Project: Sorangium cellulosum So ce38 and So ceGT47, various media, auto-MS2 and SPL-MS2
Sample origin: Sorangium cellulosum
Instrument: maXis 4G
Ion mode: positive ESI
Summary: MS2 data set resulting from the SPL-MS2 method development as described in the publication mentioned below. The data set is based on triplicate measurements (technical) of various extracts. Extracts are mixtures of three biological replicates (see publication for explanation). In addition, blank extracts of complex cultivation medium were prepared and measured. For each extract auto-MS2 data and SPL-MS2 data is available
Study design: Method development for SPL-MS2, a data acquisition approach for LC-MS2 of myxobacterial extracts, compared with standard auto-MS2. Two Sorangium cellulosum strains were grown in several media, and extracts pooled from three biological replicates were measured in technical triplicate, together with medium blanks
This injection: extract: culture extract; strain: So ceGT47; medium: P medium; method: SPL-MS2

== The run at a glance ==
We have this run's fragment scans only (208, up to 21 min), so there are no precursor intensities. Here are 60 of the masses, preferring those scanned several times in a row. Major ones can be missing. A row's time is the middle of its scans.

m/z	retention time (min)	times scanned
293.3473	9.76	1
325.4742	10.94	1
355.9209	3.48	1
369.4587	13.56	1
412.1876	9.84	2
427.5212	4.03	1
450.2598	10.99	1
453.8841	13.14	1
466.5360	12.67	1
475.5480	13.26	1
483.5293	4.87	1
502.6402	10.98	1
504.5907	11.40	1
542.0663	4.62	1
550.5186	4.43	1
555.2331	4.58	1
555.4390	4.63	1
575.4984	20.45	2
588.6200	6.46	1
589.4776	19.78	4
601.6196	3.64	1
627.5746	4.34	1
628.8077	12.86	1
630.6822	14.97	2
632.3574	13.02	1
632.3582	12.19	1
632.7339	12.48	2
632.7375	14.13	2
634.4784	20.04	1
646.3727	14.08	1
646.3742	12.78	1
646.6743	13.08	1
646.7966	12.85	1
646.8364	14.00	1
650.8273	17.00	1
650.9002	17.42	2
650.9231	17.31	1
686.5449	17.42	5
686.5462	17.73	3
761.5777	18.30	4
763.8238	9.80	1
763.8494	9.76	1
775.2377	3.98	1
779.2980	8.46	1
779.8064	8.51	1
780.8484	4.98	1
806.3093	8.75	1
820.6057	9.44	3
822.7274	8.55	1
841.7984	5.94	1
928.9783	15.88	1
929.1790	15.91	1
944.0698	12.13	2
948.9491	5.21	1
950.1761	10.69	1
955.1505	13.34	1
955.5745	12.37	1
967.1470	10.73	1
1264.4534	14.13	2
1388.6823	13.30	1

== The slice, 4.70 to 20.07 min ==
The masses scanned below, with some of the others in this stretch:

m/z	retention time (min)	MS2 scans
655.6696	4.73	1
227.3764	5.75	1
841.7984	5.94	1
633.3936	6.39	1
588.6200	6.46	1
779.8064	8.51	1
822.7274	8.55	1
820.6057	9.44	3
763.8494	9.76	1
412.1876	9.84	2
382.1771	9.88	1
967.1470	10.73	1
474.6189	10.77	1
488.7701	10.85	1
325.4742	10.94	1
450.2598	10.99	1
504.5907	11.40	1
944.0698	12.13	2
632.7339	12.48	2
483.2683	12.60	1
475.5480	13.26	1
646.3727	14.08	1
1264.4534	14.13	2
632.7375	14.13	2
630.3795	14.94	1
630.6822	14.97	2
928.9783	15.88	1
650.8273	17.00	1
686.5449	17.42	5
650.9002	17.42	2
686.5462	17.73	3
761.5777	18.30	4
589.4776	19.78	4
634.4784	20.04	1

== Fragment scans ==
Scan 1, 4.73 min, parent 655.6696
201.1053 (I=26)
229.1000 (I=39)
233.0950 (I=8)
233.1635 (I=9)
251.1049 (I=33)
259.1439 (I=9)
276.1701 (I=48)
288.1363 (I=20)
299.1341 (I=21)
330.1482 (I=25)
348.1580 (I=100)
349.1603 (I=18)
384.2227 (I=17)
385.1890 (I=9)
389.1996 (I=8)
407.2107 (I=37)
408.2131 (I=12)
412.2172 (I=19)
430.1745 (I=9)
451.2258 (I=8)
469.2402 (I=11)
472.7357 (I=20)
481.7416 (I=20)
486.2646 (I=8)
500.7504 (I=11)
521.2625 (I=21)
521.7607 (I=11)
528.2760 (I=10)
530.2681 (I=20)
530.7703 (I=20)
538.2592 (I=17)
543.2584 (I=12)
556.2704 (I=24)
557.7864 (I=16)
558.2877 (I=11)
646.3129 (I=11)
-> Formula candidates: C41H87N2O3+ 0.33. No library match.

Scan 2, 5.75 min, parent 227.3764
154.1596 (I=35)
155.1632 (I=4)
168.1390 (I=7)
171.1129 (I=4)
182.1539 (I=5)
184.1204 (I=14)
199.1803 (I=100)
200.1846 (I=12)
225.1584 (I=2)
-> Formula: undetermined. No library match.

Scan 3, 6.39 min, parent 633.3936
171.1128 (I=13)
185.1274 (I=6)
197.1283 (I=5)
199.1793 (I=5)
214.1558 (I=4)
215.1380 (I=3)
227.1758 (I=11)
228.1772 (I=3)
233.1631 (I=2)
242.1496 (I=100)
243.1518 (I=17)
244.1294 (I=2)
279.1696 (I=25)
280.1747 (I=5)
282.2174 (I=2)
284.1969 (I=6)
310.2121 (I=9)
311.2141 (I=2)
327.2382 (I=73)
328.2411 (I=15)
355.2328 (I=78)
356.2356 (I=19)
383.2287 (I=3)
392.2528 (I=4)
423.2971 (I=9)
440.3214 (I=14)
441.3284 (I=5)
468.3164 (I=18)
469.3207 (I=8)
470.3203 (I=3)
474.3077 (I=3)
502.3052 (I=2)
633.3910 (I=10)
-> Likely formula C32H52N6O7 ([M+H]+, ion C32H53N6O7+). Confidence 0.99.
Annotated peaks: 171.1128: C8H15N2O2+; 185.1274: C9H17N2O2+; 197.1283: C10H17N2O2+; 214.1558: C10H20N3O2+; 227.1758: C12H23N2O2+; 242.1496: C11H20N3O3+; 279.1696: C15H23N2O3+; 284.1969: C14H26N3O3+; 310.2121: C16H28N3O3+; 327.2382: C16H31N4O3+; 355.2328: C17H31N4O4+; 440.3214: C22H42N5O4+ loss of C10H11NO3; 468.3164: C23H42N5O5+ loss of C9H11NO2; 633.3910: C32H53N6O7+ precursor

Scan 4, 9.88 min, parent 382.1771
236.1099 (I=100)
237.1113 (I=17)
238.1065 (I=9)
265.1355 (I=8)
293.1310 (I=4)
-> Neutral formula C18H27N3O4S ([M+H]+); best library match Lipothiazole B, SMILES C(CCCC)CCc1nc(C=CC(O)=NCC(O)=NC(C)C(=O)O)cs1. Could also be CCCCCCCc1nc(CCC(=O)N=CC(=O)NC(C)C(=O)O)cs1.
Annotated peaks: 236.1099: C13H18NOS+ loss of C5H10N2O3; 238.1065: C12H16NO4+ loss of C6H12N2S; 265.1355: C14H21N2OS+ loss of C4H7NO3; 293.1310: C15H21N2O2S+ loss of C3H7NO2

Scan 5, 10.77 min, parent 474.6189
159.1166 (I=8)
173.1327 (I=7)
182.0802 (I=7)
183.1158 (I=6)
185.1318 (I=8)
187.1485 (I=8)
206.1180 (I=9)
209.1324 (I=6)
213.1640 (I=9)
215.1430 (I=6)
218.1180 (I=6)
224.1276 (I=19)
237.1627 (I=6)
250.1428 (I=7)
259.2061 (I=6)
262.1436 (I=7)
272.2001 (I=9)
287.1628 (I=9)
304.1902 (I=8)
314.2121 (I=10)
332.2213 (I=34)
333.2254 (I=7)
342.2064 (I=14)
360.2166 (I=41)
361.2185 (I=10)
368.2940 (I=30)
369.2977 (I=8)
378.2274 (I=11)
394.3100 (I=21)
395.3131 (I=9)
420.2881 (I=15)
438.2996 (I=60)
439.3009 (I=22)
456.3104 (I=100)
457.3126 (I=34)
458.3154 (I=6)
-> Low-mass fragments fit 173.1327 C13H17+, 159.1166 C12H15+. Formula: undetermined. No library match.

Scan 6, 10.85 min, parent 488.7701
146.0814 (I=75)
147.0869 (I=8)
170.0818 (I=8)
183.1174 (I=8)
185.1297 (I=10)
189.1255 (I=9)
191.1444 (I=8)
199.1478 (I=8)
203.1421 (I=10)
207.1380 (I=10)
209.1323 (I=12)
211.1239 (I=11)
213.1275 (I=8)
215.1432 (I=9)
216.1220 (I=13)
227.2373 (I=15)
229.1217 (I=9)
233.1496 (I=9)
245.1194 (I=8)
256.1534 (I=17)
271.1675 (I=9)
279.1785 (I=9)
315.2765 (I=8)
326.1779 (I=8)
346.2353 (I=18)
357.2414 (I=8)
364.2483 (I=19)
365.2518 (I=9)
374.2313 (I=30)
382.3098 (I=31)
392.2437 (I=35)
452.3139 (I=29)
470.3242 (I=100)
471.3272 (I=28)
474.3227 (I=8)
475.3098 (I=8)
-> Low-mass fragments fit 146.0814 C6H12NO3+. Formula: undetermined. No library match.

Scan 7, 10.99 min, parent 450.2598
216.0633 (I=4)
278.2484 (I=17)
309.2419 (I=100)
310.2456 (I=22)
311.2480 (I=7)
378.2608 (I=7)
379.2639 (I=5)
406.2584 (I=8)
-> Lipid: LPE 16:2 (C21H40NO7P, [M+H]+).
Annotated peaks: 278.2484: C18H32NO+ loss of C3H9O6P; 309.2419: C19H33O3+ loss of C2H8NO4P

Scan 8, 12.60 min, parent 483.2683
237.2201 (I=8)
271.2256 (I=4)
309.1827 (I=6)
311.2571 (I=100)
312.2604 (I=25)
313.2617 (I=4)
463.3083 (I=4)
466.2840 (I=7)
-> Tentatively the lipid LPG 16:1 (C22H43O9P, [M+H]+). Confidence 0.51.
Annotated peaks: 237.2201: C16H29O+; 271.2256: C16H31O3+; 309.1827: C14H30O5P+ loss of C8H14O4; 311.2571: C19H35O3+ loss of C3H9O6P

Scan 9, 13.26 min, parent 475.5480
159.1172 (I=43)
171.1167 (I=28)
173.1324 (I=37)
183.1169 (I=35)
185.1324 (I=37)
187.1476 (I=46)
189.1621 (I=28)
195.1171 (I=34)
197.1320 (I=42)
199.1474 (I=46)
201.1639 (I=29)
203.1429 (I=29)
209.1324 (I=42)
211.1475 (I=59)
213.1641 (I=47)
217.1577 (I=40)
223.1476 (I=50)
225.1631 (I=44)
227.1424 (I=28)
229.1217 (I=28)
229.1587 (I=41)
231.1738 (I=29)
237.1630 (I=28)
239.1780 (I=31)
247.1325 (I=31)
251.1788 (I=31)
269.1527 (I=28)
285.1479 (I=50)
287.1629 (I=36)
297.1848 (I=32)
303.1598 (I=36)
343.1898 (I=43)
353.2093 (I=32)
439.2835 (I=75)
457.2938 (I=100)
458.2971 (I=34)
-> Low-mass fragments fit 173.1324 C13H17+, 171.1167 C13H15+, 159.1172 C12H15+. Formula: undetermined. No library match.

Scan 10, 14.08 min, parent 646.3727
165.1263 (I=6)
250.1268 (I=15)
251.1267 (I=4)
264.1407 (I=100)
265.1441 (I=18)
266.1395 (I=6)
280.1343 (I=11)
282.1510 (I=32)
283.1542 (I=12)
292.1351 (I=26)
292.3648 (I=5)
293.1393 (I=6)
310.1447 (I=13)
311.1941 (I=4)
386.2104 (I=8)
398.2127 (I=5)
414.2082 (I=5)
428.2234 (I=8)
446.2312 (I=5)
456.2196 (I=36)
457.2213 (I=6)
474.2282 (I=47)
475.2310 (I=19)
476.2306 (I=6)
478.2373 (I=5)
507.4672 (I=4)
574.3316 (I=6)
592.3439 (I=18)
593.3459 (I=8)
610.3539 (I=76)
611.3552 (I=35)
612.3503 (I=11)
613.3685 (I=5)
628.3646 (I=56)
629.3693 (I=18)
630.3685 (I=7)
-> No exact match. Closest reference: Thuggacin A, CC=C(C)C=C(C)C(O)C(C)C(O)C(O)C1CC=CC=CC(O)CC(O)C(C)c2nc(cs2)C=C(CCCCCC)C(=O)O1 ([M+H]+ 632.3616), shifted by +14.0157 (+CH2). So [M+H]+ of C36H55NO7S. Probably one more CH2 (methylated form or homolog); the site is not known.
Annotated peaks: 165.1263: C11H17O+; 251.1267: C14H19O4+; 264.1407: C15H22NOS+; 266.1395: C14H20NO4+; 282.1510: C15H24NO2S+; 398.2127: C24H32NO2S+; 414.2082: C24H32NO3S+; 428.2234: C25H34NO3S+; 456.2196: C26H34NO4S+ loss of C10H22O3; 474.2282: C26H36NO5S+ loss of C10H20O2; 592.3439: C36H50NO4S+ loss of 3 H2O; 610.3539: C36H52NO5S+ loss of 2 H2O; 612.3503: C36H52O6S+•; 628.3646: C36H54NO6S+ loss of H2O

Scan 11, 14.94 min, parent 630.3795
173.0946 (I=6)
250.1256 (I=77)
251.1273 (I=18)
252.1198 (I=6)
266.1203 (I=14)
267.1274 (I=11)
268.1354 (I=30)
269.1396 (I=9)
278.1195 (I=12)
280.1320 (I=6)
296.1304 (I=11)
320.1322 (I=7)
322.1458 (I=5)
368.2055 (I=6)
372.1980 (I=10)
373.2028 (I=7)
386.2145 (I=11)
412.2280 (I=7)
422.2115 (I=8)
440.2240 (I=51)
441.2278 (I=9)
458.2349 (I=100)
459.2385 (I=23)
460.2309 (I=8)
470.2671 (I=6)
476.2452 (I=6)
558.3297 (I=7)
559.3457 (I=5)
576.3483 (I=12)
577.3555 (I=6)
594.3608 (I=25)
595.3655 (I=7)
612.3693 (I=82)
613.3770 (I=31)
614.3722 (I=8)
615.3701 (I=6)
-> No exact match. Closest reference: Thuggacin A, CC=C(C)C=C(C)C(O)C(C)C(O)C(O)C1CC=CC=CC(O)CC(O)C(C)c2nc(cs2)C=C(CCCCCC)C(=O)O1 ([M+H]+ 632.3616), shifted by -1.9793 (+CH2 -O). Formula C36H55NO6S, [M+H]+. The link is tentative.
Annotated peaks: 250.1256: C14H20NOS+; 266.1203: C14H20NO2S+; 267.1274: C11H23O5S+; 268.1354: C14H22NO2S+; 296.1304: C15H22NO3S+; 320.1322: C17H22NO3S+; 372.1980: C22H30NO2S+; 386.2145: C23H32NO2S+; 440.2240: C26H34NO3S+ loss of C10H22O3; 458.2349: C26H36NO4S+ loss of C10H20O2; 576.3483: C36H50NO3S+ loss of 3 H2O; 577.3555: C33H53O6S+ loss of C3H3N; 594.3608: C36H52NO4S+ loss of 2 H2O; 612.3693: C36H54NO5S+ loss of H2O; 613.3770: C36H55NO5S+•

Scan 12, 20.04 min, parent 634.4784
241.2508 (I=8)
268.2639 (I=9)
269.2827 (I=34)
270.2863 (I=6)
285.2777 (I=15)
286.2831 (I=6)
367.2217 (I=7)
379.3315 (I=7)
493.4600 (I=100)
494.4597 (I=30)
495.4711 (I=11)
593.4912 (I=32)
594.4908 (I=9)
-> Likely formula C34H68NO7P ([M+H]+, ion C34H69NO7P+). Confidence 0.98. Class: Glycerophospholipids.
Annotated peaks: 241.2508: C16H33O+; 268.2639: C17H34NO+; 269.2827: C18H37O+; 285.2777: C18H37O2+; 367.2217: C17H36O6P+; 379.3315: C21H48O3P+; 493.4600: C32H61O3+ loss of C2H8NO4P; 494.4597: C31H60NO3+ loss of C3H9O4P

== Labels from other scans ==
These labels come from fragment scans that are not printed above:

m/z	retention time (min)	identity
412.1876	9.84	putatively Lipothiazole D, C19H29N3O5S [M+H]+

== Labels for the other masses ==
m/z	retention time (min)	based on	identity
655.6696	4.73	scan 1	no label
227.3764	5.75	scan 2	no label
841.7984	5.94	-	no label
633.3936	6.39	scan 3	probably C32H52N6O7 [M+H]+
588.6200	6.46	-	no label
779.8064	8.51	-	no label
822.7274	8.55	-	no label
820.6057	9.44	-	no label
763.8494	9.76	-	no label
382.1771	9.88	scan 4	putatively Lipothiazole B or an isomer, C18H27N3O4S [M+H]+
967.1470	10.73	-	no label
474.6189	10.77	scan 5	no label
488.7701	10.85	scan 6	no label
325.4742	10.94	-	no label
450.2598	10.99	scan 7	LPE 16:2, C21H40NO7P [M+H]+
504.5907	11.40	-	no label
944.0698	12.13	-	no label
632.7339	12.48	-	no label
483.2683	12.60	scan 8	tentatively LPG 16:1, C22H43O9P [M+H]+
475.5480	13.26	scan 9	no label
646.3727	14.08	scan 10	probably C36H55NO7S [M+H]+
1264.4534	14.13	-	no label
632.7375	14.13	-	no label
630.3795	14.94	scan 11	probably C36H55NO6S [M+H]+
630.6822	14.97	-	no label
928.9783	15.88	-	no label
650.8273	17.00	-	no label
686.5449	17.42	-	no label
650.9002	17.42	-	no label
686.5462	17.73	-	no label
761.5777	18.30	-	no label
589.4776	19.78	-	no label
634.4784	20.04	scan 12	probably C34H68NO7P [M+H]+